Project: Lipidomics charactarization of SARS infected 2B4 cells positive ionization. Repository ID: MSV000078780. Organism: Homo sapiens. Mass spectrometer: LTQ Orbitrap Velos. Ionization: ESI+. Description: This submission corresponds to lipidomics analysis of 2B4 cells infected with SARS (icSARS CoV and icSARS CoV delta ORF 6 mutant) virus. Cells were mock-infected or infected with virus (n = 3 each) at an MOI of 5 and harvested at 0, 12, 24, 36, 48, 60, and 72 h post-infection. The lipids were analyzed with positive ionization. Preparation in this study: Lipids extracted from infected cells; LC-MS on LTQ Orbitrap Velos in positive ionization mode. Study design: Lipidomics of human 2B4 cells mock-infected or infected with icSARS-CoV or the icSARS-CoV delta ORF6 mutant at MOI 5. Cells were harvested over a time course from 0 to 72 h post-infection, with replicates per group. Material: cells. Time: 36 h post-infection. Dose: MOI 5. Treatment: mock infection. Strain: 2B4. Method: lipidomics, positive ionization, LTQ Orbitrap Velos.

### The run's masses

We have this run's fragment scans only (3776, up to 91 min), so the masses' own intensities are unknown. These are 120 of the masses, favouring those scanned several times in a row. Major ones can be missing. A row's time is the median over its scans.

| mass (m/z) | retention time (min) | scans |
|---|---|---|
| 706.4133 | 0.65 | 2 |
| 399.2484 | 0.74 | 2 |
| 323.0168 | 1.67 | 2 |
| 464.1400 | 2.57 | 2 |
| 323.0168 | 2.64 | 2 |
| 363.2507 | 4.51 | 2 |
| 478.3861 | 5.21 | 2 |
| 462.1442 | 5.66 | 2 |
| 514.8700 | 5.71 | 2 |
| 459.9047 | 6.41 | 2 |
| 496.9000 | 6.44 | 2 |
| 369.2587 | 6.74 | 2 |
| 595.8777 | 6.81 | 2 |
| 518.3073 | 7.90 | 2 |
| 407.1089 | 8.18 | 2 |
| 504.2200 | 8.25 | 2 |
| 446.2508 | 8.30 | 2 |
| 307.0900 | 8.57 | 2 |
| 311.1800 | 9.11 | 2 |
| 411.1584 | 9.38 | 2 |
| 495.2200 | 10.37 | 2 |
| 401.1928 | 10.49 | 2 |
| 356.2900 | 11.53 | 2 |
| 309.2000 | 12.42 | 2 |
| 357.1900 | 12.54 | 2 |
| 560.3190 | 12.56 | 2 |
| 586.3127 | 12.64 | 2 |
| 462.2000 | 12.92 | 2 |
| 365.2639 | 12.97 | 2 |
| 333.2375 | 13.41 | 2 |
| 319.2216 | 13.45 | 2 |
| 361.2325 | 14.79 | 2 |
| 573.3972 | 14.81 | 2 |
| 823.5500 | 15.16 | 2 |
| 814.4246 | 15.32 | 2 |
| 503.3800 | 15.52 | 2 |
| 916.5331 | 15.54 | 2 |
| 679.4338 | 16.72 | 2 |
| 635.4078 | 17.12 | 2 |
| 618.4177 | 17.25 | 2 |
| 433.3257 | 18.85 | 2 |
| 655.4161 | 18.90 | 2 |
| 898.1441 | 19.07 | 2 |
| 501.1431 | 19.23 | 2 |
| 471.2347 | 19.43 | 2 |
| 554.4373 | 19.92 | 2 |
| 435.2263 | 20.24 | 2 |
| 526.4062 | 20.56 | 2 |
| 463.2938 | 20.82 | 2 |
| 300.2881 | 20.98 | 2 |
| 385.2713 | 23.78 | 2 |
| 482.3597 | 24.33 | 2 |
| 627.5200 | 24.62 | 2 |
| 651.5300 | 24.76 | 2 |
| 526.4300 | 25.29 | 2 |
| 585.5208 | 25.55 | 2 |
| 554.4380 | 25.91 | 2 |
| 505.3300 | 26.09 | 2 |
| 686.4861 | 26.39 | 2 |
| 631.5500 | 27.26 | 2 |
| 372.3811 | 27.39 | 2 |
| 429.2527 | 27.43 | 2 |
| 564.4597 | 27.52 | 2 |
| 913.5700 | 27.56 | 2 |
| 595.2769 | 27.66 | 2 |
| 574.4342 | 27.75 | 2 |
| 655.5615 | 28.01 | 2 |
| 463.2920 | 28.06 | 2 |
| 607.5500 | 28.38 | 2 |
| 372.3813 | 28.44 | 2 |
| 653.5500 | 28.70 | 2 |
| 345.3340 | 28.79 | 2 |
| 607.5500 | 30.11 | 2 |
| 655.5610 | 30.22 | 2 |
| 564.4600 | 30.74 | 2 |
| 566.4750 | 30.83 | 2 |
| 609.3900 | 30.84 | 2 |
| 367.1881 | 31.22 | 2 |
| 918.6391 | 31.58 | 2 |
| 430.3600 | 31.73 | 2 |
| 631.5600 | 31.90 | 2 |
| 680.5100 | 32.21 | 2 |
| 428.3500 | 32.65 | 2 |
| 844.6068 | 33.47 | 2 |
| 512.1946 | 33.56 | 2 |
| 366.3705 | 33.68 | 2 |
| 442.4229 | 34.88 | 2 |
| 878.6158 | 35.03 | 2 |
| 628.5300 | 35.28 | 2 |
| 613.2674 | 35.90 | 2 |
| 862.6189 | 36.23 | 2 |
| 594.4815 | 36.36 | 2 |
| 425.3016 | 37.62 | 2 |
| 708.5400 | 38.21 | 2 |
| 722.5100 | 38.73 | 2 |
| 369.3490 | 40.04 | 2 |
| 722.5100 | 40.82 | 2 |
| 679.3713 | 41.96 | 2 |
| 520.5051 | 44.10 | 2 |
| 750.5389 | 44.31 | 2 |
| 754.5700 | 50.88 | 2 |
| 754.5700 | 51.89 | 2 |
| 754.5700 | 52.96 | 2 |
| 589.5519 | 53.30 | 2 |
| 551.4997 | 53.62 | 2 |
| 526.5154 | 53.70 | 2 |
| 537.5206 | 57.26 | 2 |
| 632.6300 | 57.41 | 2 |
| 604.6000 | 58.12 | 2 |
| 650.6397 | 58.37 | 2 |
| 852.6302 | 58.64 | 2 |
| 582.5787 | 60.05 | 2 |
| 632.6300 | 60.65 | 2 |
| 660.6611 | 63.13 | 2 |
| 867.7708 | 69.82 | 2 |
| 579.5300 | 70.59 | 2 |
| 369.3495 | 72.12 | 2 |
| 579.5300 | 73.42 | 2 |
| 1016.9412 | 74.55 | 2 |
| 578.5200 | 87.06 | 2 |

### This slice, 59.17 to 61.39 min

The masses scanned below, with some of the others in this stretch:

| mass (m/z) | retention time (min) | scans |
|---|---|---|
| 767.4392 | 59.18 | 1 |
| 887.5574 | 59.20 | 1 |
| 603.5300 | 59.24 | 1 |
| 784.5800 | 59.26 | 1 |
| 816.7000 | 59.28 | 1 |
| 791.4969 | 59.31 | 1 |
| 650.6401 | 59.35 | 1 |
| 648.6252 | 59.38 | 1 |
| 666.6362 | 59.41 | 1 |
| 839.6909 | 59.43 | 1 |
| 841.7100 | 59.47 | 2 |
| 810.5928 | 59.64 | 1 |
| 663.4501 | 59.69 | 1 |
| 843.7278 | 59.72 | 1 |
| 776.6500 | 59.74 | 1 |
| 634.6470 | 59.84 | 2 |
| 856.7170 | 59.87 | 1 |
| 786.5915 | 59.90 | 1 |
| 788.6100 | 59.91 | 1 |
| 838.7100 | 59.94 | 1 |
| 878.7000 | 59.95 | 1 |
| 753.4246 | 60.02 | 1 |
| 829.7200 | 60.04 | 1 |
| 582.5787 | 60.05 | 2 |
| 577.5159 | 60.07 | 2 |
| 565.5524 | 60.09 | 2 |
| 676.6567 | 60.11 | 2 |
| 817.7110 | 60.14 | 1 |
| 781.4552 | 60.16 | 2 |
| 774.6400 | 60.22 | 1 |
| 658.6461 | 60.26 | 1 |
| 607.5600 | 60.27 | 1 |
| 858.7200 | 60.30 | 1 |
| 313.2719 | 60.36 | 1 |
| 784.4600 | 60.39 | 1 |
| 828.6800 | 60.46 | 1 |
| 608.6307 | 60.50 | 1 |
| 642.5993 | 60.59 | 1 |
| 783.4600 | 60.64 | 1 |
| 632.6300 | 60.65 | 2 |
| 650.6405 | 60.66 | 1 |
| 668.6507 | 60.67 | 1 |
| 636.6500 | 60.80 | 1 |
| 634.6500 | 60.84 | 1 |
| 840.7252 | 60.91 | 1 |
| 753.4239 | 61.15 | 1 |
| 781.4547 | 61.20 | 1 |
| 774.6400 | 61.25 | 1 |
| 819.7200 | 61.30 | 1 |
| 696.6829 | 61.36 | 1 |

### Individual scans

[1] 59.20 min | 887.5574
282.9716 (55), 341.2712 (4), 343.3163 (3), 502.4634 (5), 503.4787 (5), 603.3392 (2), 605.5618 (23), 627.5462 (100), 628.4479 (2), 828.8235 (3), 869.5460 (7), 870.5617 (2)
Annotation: Tentatively the lipid PI 38:4 (C47H83O13P, [M+H]+). A better scan would help confirm this. Confidence 0.60.
Peak assignments: 869.5460: C47H82O12P+ loss of H2O | 503.4787: C34H63O2+

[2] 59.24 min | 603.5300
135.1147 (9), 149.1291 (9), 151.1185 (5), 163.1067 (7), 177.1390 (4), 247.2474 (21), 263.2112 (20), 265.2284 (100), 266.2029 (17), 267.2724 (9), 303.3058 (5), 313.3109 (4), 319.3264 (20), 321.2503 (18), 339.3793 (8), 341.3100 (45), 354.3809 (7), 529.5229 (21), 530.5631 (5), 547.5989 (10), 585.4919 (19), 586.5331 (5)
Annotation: The ion is C39H71O4+. A better scan would help confirm this.

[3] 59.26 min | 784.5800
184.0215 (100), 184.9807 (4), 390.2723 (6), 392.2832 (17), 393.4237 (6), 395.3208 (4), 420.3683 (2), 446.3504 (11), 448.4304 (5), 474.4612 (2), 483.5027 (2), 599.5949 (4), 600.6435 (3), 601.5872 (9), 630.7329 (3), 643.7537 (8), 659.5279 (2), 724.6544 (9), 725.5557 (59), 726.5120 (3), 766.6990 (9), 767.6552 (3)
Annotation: Tentative composition C44H83NO8P+.

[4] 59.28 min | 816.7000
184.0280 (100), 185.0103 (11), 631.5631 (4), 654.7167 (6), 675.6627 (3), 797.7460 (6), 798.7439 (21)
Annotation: Tentatively the lipid SM 42:1;O2 (C47H96N2O6P, [M]+). What was isolated is the M+1 isotope of that ion. Confidence 0.53.

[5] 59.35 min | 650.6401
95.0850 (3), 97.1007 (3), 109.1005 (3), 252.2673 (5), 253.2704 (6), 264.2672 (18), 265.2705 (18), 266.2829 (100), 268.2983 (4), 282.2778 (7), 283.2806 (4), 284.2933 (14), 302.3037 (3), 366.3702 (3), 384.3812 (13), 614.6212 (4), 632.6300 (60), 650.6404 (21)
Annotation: [M+H]+ of Cer 42:1;O2, C42H83NO3. Confidence 0.92.
Peak assignments: 650.6404: precursor | 632.6300: C42H82NO2+ loss of H2O | 384.3812: C24H50NO2+ | 284.2933: C18H38NO+ | 282.2778: C18H36NO+ | 268.2983: C18H38N+ | 266.2829: C18H36N+ | 264.2672: C18H34N+ | 252.2673: C17H34N+

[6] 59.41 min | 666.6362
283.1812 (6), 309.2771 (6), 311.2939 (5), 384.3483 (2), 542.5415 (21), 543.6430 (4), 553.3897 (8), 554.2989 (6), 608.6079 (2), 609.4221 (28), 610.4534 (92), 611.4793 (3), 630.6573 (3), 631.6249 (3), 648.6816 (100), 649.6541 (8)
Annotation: Tentative composition C42H84NO4+. Some main peaks are unassigned, so the spectrum may be mixed.

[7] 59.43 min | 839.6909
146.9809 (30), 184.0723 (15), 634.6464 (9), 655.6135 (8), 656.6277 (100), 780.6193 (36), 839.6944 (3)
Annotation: Likely formula C47H97N2O6P ([M+Na]+, ion C47H97N2NaO6P+). Confidence 0.76. Class: Sphingolipids.
Peak assignments: 839.6944: precursor | 780.6193: C44H88NNaO6P+ loss of C3H9N | 656.6277: C42H83NNaO2+ loss of C5H14NO4P | 634.6464: C42H84NO2+ | 146.9809: C2H5NaO4P+

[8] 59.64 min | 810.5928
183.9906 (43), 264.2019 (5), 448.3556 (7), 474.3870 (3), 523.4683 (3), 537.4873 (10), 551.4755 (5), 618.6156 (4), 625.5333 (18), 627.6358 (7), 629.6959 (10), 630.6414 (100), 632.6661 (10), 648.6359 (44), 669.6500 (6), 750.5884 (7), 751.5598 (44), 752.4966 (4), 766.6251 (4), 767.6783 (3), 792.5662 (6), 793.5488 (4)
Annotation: Tentative composition C46H85NO8P+. A better scan would help confirm this. Confidence 0.64.
Peak assignments: 751.5598: C44H80O7P+ loss of C2H5NO | 625.5333: C45H69O+ | 618.6156: C41H80NO2+ loss of C5H5O6P | 551.4755: C31H68O5P+ | 537.4873: C37H63NO+• | 183.9906: C7H5O4P+•

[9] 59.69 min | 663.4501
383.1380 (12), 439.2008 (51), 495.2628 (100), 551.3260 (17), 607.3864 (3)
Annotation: Likely Tris(2,4-di-tert-butylphenyl)phosphate, CC(C)(C)c1ccc(OP(=O)(Oc2ccc(C(C)(C)C)cc2C(C)(C)C)Oc2ccc(C(C)(C)C)cc2C(C)(C)C)c(C(C)(C)C)c1 or a close isomer (C42H63O4P, [M+H]+). Confidence 0.83. Class: Organic phosphoric acids and derivatives.
Peak assignments: 551.3260: C34H48O4P+ loss of C8H16 | 495.2628: C30H40O4P+ loss of C12H24 | 439.2008: C26H32O4P+ | 383.1380: C22H24O4P+
Chance of each structure for C42H63O4P [M+H]+: Tris(2,4-di-tert-butylphenyl)phosphate, CC(C)(C)c1ccc(OP(=O)(Oc2ccc(C(C)(C)C)cc2C(C)(C)C)Oc2ccc(C(C)(C)C)cc2C(C)(C)C)c(C(C)(C)C)c1 43% | tris(3,5-ditert-butylphenyl) phosphate, CC(C)(C)c1cc(OP(=O)(Oc2cc(C(C)(C)C)cc(C(C)(C)C)c2)Oc2cc(C(C)(C)C)cc(C(C)(C)C)c2)cc(C(C)(C)C)c1 3% | not listed 54%

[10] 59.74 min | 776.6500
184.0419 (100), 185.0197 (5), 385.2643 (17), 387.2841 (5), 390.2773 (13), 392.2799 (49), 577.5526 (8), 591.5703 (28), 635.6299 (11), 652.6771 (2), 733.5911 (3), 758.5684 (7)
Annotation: Tentatively the lipid PC O-36:0 (C44H90NO7P, [M+H]+). A better scan would help confirm this. Confidence 0.58.
Peak assignments: 635.6299: C42H83O3+ loss of C2H8NO4P | 577.5526: C38H73O3+ | 185.0197: C4H10O6P+

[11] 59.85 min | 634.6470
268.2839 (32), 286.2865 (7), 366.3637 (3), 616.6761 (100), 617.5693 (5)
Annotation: The ion is C42H84NO2+. A better scan would help confirm this. Some main peaks are unassigned, so the spectrum may be mixed.

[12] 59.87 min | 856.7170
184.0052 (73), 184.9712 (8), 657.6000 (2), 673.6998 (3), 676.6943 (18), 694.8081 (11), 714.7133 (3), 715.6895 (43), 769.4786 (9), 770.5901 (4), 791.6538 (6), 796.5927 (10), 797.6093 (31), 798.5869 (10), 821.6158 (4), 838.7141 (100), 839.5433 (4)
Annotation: Tentative composition C50H98NO9+. A better scan would help confirm this.

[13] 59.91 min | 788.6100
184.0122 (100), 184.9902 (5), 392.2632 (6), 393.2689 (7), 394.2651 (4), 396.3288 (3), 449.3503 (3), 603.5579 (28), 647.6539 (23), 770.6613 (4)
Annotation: Tentatively the lipid PC 36:1 (C44H86NO8P, [M+H]+). A better scan would help confirm this. Confidence 0.66.

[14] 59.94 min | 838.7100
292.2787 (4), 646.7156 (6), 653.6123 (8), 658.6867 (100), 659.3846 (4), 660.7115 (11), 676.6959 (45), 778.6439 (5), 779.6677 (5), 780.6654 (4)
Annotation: The ion is C50H96NO8+. A better scan would help confirm this.

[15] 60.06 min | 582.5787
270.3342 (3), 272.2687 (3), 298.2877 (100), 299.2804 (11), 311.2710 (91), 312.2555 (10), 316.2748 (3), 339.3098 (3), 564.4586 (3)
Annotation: Tentative composition C37H76NO3+.

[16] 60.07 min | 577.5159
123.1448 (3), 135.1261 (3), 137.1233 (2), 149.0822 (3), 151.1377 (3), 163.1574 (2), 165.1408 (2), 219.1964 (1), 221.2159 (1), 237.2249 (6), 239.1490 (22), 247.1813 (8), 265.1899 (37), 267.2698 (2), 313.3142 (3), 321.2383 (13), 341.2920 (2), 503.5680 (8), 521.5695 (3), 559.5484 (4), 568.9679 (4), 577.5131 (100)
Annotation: The ion is C37H69O4+. A better scan would help confirm this.

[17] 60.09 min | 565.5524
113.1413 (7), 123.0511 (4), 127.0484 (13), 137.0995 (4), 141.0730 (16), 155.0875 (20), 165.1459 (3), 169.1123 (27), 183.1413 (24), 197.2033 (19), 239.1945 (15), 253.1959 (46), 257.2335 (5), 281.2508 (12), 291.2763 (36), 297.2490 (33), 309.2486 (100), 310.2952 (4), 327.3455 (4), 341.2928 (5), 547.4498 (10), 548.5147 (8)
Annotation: Tentative composition C37H73O3+. This ion alone may not settle the call. Some main peaks are unassigned, so the spectrum may be mixed.

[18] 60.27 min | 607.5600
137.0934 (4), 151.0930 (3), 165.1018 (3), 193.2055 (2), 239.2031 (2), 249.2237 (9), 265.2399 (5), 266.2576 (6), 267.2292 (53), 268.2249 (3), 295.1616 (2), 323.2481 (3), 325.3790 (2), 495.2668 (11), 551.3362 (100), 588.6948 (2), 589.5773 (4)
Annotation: Tentative composition C39H75O4+. A better scan would help confirm this.

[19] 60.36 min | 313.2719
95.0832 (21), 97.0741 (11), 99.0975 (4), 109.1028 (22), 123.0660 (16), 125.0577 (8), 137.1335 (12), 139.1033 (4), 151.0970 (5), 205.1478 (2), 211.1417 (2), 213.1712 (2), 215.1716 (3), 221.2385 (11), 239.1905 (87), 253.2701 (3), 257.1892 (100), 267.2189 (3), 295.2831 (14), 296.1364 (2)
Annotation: Tentative composition C19H37O3+. A better scan would help confirm this. Some main peaks are unassigned, so the spectrum may be mixed.

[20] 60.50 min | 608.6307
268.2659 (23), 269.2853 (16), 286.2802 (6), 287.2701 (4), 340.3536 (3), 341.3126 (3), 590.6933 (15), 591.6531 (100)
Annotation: The ion is C40H82NO2+. A better scan would help confirm this. Some main peaks are unassigned, so the spectrum may be mixed.

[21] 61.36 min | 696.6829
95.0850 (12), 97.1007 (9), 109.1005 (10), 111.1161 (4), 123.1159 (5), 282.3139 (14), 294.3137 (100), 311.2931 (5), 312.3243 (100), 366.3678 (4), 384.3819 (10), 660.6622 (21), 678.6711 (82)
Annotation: Likely formula C44H89NO4 ([M+H]+, ion C44H90NO4+). Confidence 0.98. Class: Sphingolipids.
Peak assignments: 678.6711: C44H88NO3+ loss of H2O | 660.6622: C44H86NO2+ loss of 2 H2O | 384.3819: C24H50NO2+ | 312.3243: C20H42NO+ | 311.2931: C20H39O2+ | 294.3137: C20H40N+ | 282.3139: C19H40N+ | 123.1159: C9H15+ | 109.1005: C8H13+ | 97.1007: C7H13+ | 95.0850: C7H11+

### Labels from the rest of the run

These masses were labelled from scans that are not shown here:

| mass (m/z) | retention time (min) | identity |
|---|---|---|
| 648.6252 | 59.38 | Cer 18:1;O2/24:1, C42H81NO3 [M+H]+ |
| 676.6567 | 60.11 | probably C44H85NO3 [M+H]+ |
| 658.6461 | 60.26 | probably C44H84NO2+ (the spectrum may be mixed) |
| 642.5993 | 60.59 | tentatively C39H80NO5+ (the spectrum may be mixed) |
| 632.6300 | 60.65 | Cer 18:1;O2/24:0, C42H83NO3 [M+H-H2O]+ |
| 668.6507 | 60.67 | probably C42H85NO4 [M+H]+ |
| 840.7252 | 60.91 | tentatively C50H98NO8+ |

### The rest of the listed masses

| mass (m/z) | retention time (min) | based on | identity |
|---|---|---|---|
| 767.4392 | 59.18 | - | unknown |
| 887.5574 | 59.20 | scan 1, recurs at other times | tentatively PI 38:4, C47H83O13P [M+H]+ (perhaps background, or a peak's tail) |
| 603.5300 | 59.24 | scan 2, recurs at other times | probably C39H71O4+ (perhaps background, or a peak's tail) |
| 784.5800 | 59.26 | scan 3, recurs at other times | tentatively C44H83NO8P+ (perhaps background, or a peak's tail) |
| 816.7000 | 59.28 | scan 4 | perhaps an isotope peak of C47H96N2O6P+ |
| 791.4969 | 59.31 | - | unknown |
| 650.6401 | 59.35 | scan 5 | Cer 42:1;O2, C42H83NO3 [M+H]+ |
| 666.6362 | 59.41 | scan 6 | tentatively C42H84NO4+ (the spectrum may be mixed) |
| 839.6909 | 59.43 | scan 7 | probably C47H97N2O6P [M+Na]+ |
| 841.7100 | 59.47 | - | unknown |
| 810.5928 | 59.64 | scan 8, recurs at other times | tentatively C46H85NO8P+ (perhaps background, or a peak's tail) |
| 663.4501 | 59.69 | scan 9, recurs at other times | likely Tris(2,4-di-tert-butylphenyl)phosphate or an isomer, C42H63O4P [M+H]+, usually a lab contaminant (perhaps background, or a peak's tail) |
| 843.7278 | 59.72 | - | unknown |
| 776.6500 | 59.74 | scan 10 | tentatively PC O-36:0, C44H90NO7P [M+H]+ |
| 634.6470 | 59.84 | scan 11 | probably C42H84NO2+ (the spectrum may be mixed) |
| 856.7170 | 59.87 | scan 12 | tentatively C50H98NO9+ |
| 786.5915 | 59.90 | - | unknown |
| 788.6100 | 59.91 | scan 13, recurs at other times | tentatively PC 36:1, C44H86NO8P [M+H]+ (perhaps background, or a peak's tail) |
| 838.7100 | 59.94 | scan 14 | probably C50H96NO8+ |
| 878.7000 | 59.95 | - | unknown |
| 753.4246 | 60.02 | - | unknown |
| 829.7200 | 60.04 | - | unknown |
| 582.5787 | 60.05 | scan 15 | tentatively C37H76NO3+ |
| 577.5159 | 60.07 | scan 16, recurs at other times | probably C37H69O4+ (perhaps background, or a peak's tail) |
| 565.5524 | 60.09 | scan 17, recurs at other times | tentatively C37H73O3+ (the spectrum may be mixed) (perhaps background, or a peak's tail) |
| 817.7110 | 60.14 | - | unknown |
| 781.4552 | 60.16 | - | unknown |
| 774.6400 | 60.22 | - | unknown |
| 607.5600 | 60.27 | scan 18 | tentatively C39H75O4+ |
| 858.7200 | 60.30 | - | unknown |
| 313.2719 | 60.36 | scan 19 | tentatively C19H37O3+ (the spectrum may be mixed) |
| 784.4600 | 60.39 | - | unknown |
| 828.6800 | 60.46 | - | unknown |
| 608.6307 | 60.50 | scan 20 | probably C40H82NO2+ (the spectrum may be mixed) |
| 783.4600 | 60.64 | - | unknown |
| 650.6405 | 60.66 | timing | probably [M+H-H2O]+ of the molecule that gives 668.6507 (C42H85NO4) |
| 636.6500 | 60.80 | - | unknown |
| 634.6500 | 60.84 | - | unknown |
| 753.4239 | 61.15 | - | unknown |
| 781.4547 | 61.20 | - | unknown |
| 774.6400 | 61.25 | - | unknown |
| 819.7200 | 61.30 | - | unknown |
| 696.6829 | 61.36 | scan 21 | probably C44H89NO4 [M+H]+ |

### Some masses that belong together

- At 60.67 min, 2 masses probably come from one molecule, C42H85NO4: 668.6507 [M+H]+ and 650.6405 [M+H-H2O]+.